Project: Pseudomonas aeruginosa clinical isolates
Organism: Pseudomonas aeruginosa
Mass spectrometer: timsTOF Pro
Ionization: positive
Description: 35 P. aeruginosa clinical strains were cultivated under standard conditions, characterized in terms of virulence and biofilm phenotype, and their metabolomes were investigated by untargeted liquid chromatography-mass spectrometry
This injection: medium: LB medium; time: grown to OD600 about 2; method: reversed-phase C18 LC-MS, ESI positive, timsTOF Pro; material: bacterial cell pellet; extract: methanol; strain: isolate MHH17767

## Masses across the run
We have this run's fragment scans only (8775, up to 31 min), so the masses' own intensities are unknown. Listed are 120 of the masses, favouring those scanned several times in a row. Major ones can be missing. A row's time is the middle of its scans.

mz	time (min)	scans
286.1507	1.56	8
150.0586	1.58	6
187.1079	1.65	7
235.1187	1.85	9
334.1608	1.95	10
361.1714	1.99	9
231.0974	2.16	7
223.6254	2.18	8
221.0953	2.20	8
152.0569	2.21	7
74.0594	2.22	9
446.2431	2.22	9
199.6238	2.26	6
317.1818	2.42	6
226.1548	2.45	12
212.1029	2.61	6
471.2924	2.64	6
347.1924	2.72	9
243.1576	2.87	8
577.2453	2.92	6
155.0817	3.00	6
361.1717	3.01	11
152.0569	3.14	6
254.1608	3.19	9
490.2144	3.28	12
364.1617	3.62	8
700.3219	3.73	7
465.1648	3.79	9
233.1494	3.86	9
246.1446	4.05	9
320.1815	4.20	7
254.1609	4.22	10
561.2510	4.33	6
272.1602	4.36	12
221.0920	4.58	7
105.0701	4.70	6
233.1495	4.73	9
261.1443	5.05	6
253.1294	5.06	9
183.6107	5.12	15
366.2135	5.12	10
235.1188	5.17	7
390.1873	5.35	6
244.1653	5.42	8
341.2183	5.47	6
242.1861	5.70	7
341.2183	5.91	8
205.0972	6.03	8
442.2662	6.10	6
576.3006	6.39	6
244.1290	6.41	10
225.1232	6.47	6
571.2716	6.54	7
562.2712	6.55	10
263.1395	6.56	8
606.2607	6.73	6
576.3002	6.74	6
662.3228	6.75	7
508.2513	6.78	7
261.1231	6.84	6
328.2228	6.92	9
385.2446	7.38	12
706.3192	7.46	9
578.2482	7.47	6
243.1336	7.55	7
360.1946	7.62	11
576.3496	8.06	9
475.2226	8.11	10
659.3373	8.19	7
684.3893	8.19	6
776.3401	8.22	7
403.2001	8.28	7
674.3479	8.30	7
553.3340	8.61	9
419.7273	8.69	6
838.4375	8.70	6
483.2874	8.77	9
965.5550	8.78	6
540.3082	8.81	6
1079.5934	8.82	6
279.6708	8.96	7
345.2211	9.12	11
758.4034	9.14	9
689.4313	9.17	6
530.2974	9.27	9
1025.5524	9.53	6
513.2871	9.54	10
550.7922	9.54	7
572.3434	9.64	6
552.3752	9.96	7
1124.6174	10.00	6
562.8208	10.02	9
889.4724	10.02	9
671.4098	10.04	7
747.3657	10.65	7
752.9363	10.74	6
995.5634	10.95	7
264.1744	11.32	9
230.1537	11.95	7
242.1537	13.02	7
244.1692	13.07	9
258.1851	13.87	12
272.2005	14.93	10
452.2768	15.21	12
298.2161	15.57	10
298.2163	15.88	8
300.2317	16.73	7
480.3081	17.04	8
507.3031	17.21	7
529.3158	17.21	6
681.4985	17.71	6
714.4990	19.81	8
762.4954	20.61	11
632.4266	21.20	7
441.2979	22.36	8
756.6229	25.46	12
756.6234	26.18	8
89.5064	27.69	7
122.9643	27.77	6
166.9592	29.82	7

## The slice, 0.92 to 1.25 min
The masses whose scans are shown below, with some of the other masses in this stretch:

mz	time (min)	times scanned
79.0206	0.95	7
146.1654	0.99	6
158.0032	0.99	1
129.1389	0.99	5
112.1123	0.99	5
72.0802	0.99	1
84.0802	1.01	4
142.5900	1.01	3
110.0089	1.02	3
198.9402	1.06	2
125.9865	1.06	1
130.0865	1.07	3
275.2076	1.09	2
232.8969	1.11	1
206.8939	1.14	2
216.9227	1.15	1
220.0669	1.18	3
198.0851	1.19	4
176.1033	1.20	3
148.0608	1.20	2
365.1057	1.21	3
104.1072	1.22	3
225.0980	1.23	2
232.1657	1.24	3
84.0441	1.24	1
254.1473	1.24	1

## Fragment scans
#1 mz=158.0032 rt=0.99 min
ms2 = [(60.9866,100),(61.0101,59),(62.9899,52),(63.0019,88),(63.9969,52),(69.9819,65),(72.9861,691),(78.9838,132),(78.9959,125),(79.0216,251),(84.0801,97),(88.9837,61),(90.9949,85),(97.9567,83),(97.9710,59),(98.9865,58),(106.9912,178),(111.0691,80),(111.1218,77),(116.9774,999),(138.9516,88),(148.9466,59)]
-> Likely inorganic or metal-containing ion. Estimated probability 0.80.

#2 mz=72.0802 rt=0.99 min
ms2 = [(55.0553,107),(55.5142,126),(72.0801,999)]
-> The ion is C4H10N+. Possibly formed in the source.

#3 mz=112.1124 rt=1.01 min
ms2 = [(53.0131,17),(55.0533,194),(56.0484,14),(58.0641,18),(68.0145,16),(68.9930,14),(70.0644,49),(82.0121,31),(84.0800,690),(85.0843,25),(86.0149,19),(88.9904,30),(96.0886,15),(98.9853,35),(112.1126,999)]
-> The ion is C7H14N+. A better scan would help confirm this. Estimated probability 0.98.
Peak formulas, by exact mass:
- 112.1126: C7H14N+ precursor
- 84.0800: C5H10N+
- 70.0644: C4H8N+
- 55.0533: C4H7+

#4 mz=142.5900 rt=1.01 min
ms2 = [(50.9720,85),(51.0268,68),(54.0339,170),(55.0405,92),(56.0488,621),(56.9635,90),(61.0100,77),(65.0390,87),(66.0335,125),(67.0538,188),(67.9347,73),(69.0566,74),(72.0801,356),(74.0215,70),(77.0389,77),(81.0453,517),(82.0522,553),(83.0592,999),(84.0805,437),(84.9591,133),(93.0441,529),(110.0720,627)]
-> No confident match or formula.

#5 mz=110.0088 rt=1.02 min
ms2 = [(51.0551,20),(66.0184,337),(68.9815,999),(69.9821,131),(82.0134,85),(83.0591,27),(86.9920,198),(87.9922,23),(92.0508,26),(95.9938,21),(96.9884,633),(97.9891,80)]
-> Reads as magnesium adduct ion (MgC3H4NO2+). Estimated probability 0.73.

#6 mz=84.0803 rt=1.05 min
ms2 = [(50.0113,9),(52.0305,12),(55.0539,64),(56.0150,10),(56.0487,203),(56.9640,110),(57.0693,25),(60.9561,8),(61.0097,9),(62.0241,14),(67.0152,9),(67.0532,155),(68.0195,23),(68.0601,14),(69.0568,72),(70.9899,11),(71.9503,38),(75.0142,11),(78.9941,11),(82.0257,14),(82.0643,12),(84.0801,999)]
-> Likely formula C5H9N ([M+H]+, ion C5H10N+). A better scan would help confirm this. Estimated probability 0.75.
Possible structures for C5H9N [M+H]+ (probability):
- Pentanenitrile, CCCCC#N (0.19)
- 1-Piperideine, C1=NCCCC1 (0.09)
- 2,3-dimethylcycloprop-2-en-1-amine, CC1=C(C)C1N (0.03)
- other (0.69)
Peak formulas, by exact mass:
- 84.0801: C5H10N+ precursor
- 57.0693: C4H9+
- 56.0487: C3H6N+
- 55.0539: C4H7+

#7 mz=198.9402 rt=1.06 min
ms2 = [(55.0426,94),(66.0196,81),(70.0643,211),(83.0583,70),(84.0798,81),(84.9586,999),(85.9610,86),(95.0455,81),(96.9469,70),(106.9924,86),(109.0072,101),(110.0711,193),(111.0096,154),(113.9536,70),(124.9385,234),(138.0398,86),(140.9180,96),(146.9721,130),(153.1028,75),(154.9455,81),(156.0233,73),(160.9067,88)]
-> Unknown.

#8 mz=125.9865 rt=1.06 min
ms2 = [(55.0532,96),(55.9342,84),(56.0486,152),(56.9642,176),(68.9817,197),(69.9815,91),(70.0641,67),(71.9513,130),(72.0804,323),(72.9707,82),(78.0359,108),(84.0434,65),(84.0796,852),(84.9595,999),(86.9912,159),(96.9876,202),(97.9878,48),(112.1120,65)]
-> Likely inorganic or metal-containing ion. A better scan would help confirm this. Estimated probability 0.73.

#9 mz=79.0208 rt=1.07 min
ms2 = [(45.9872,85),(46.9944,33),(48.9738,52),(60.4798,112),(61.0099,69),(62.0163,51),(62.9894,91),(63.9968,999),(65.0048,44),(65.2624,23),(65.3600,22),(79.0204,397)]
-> Likely Dimethyl sulfoxide, C[S+](C)[O-] (C2H6OS, [M+H]+).

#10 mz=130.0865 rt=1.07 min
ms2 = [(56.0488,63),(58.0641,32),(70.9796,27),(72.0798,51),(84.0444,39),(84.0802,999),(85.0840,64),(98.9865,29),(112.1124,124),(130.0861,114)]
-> Tentatively Pipecolic acid, O=C(O)C1CCCCN1 (C6H11NO2, [M+H]+). Estimated probability 0.61. Class: Carboxylic acids and derivatives.
Possible structures for C6H11NO2 [M+H]+ (probability):
- Pipecolic acid, O=C(O)C1CCCCN1 (0.61)
- other (0.39)
Peak formulas, by exact mass:
- 130.0861: C6H12NO2+ precursor
- 84.0802: C5H10N+
- 56.0488: C3H6N+

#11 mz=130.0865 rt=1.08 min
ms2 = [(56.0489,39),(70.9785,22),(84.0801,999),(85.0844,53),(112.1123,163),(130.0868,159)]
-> Tentatively Pipecolic acid, O=C(O)C1CCCCN1 (C6H11NO2, [M+H]+). Estimated probability 0.61. Class: Carboxylic acids and derivatives.
Possible structures for C6H11NO2 [M+H]+ (probability):
- Pipecolic acid, O=C(O)C1CCCCN1 (0.61)
- other (0.39)
Peak formulas, by exact mass:
- 130.0868: C6H12NO2+ precursor
- 84.0801: C5H10N+

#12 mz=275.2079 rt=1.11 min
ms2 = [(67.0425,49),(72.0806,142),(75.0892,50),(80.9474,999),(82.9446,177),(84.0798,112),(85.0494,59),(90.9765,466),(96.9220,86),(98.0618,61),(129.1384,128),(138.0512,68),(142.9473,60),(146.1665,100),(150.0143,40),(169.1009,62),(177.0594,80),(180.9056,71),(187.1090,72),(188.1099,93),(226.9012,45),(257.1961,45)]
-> By mass alone: 129.1384 C7H17N2+, 72.0806 C4H10N+.

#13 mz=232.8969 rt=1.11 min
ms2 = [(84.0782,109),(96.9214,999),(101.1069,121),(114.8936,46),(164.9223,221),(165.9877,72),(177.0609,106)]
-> Likely inorganic or metal-containing ion. Estimated probability 0.80.

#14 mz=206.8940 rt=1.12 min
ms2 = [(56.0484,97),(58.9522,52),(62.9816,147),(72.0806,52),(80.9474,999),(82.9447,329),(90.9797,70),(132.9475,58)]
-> Likely inorganic or metal-containing ion. Estimated probability 0.80.

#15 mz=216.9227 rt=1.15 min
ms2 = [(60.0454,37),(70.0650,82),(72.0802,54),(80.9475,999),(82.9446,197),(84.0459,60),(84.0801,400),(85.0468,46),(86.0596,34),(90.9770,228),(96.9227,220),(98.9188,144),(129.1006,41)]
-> Reads as salt cluster ion (C2O2ClF3Na3+). A better scan would help confirm this. Estimated probability 0.95.

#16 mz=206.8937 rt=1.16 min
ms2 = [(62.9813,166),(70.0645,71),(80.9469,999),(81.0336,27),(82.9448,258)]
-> Likely inorganic or metal-containing ion. Estimated probability 0.80.

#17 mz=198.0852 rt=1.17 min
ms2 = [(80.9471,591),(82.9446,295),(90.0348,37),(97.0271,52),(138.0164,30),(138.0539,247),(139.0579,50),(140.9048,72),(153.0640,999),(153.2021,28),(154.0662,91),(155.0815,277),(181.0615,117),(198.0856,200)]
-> The ion is C6H13N3NaO3+. A better scan would help confirm this.

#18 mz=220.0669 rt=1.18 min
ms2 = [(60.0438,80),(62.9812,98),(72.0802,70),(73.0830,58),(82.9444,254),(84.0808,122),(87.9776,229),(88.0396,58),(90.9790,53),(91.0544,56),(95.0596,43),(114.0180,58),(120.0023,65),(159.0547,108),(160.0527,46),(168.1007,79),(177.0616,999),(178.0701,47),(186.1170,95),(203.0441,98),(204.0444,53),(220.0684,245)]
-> Losses from the precursor: HNCO to 177.0616. By mass alone: 114.0180 C4H4NO3+, 72.0802 C4H10N+, 60.0438 C2H6NO+.

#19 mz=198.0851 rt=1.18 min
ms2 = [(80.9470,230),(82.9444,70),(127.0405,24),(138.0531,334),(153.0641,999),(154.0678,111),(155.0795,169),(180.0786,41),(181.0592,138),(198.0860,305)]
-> Tentative: Citrulline (C6H13N3O3, [M+Na]+), NC(=O)NCCCC(N)C(=O)O, or a close isomer. Compound class: Carboxylic acids and derivatives.
Peak formulas, by exact mass:
- 198.0860: C6H13N3NaO3+ precursor
- 181.0592: C6H10N2NaO3+
- 155.0795: C5H12N2NaO2+
- 153.0641: C5H10N2NaO2+
- 138.0531: C5H9NNaO2+

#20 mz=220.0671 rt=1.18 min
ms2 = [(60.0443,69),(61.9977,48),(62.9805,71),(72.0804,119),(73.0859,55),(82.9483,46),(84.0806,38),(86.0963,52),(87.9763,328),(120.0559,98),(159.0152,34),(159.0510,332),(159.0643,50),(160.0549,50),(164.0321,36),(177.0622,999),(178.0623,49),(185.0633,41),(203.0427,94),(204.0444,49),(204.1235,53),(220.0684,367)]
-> Elutes with scan 19, and together they fit one molecule, C6H13N3O3, as [M+Na]+ there and [M+2Na-H]+ here. Without that clue: Losses from the precursor: HNCO to 177.0622. By mass alone: 72.0804 C4H10N+.

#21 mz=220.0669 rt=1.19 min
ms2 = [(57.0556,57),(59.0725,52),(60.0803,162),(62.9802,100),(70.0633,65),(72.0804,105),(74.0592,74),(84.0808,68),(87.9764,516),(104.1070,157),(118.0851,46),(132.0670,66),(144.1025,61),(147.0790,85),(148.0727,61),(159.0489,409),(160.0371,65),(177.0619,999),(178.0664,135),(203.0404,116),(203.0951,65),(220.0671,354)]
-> Elutes with scan 19, and together they fit one molecule, C6H13N3O3, as [M+Na]+ there and [M+2Na-H]+ here. Going by this scan only: Losses from the precursor: NH3 to 203.0404, HNCO to 177.0619. By mass alone: 74.0592 C3H8NO+.

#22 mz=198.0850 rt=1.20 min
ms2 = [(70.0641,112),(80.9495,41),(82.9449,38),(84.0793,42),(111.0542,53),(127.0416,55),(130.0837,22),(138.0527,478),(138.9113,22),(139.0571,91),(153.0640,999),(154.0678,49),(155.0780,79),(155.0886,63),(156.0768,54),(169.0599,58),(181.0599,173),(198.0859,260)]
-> Likely Citrulline, NC(=O)NCCCC(N)C(=O)O (C6H13N3O3, [M+Na]+). A better scan would help confirm this. Estimated probability 0.83.
Possible structures for C6H13N3O3 [M+Na]+ (probability):
- Citrulline, NC(=O)NCCCC(N)C(=O)O (0.83)
- other (0.17)
Peak formulas, by exact mass:
- 198.0859: C6H13N3NaO3+ precursor
- 156.0768: C6H10N3O2+
- 153.0640: C5H10N2NaO2+
- 138.0527: C5H9NNaO2+

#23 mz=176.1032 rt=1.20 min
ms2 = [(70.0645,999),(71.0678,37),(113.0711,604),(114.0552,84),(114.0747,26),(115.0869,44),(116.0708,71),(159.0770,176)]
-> Appears at about the same time as scan 22, and together they fit one molecule, C6H13N3O3, as [M+Na]+ there and [M+H]+ here. Putatively Citrulline (C6H13N3O3, [M+H]+): NC(=O)NCCCC(N)C(=O)O. Class: Carboxylic acids and derivatives.
Peak formulas, by exact mass:
- 159.0770: C6H11N2O3+
- 116.0708: C5H10NO2+ (piece *CCCC(N)C(=O)O)
- 115.0869: C5H11N2O+
- 114.0552: C5H8NO2+
- 113.0711: C5H9N2O+
- 70.0645: C4H8N+

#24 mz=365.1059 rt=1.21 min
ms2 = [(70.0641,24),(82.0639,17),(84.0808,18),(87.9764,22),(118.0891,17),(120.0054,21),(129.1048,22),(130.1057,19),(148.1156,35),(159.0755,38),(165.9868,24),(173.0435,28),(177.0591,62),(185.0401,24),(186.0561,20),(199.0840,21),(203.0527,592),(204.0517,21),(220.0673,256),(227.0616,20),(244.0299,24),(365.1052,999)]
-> Likely formula C12H22O11 ([M+Na]+, ion C12H22NaO11+). Estimated probability 0.74.
Peak formulas, by exact mass:
- 365.1052: C12H22NaO11+ precursor
- 203.0527: C6H12NaO6+

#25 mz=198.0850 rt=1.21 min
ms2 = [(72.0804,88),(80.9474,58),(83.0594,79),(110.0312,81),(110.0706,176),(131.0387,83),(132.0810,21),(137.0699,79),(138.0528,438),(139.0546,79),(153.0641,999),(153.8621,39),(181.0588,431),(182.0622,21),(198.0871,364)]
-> Likely Citrulline, NC(=O)NCCCC(N)C(=O)O (C6H13N3O3, [M+Na]+). Estimated probability 0.85. Class: Carboxylic acids and derivatives.
Possible structures for C6H13N3O3 [M+Na]+ (probability):
- Citrulline, NC(=O)NCCCC(N)C(=O)O (0.85)
- other (0.15)
Peak formulas, by exact mass:
- 198.0871: C6H13N3NaO3+ precursor
- 181.0588: C6H10N2NaO3+
- 153.0641: C5H10N2NaO2+
- 138.0528: C5H9NNaO2+
- 110.0706: C5H8N3+
- 72.0804: C4H10N+

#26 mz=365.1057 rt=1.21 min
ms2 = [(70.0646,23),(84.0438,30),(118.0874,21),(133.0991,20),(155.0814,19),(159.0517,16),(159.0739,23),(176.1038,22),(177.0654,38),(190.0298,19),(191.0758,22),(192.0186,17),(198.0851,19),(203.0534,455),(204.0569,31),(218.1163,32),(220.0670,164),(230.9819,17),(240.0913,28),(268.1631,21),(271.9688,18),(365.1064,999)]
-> The ion is C12H22NaO11+. A better scan would help confirm this. Estimated probability 0.97.
Peak formulas, by exact mass:
- 365.1064: C12H22NaO11+ precursor
- 203.0534: C6H12NaO6+

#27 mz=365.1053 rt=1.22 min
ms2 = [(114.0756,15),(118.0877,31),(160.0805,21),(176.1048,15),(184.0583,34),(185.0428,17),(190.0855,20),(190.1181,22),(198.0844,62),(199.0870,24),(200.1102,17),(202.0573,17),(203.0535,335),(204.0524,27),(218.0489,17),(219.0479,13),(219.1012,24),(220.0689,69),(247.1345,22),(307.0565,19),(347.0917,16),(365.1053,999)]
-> Likely formula C12H22O11 ([M+Na]+, ion C12H22NaO11+). Estimated probability 0.86. Class: Organooxygen compounds.
Peak formulas, by exact mass:
- 365.1053: C12H22NaO11+ precursor
- 203.0535: C6H12NaO6+
- 185.0428: C6H10NaO5+

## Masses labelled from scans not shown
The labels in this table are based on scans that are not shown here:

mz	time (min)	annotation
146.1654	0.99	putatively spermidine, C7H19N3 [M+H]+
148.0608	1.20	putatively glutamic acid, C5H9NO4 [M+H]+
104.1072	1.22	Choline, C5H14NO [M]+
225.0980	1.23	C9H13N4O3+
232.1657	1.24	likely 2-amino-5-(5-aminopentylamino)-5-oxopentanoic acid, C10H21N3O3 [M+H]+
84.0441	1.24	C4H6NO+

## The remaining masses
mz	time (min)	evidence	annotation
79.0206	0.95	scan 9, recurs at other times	likely Dimethyl sulfoxide, C2H6OS [M+H]+, usually a lab contaminant (perhaps background, or a peak's tail)
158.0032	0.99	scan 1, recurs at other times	probably an inorganic or metal-containing ion (perhaps background, or a peak's tail)
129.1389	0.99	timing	probably [M+H-NH3]+ of the molecule that gives 146.1654 (putatively spermidine)
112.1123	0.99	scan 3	probably C7H14N+
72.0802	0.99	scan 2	probably C4H10N+
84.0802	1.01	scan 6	probably C5H9N [M+H]+
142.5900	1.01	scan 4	not assigned
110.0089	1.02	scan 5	probably a magnesium adduct ion
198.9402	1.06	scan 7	not assigned
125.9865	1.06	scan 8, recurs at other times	probably an inorganic or metal-containing ion (perhaps background, or a peak's tail)
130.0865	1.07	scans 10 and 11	tentatively Pipecolic acid, C6H11NO2 [M+H]+
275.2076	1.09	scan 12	not assigned
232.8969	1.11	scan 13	probably an inorganic or metal-containing ion
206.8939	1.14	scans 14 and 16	probably an inorganic or metal-containing ion
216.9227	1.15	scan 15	probably a salt cluster ion
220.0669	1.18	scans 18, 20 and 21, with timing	probably [M+2Na-H]+ of the molecule that gives 176.1033 (putatively Citrulline)
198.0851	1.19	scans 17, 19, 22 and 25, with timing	probably [M+Na]+ of the molecule that gives 176.1033 (putatively Citrulline)
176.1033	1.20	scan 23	putatively Citrulline, C6H13N3O3 [M+H]+
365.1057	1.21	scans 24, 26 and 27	probably C12H22O11 [M+Na]+
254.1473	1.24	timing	probably [M+Na]+ of the molecule that gives 232.1657 (C10H21N3O3)

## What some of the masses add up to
- At 0.99 min, 2 masses probably come from one molecule, putatively spermidine (C7H19N3): 146.1654 [M+H]+ and 129.1389 [M+H-NH3]+.
- At 1.20 min, 3 masses probably come from one molecule, putatively Citrulline (C6H13N3O3): 176.1033 [M+H]+, 198.0851 [M+Na]+ and 220.0669 [M+2Na-H]+.
- At 1.24 min, 2 masses probably come from one molecule, likely 2-amino-5-(5-aminopentylamino)-5-oxopentanoic acid (C10H21N3O3): 232.1657 [M+H]+ and 254.1473 [M+Na]+.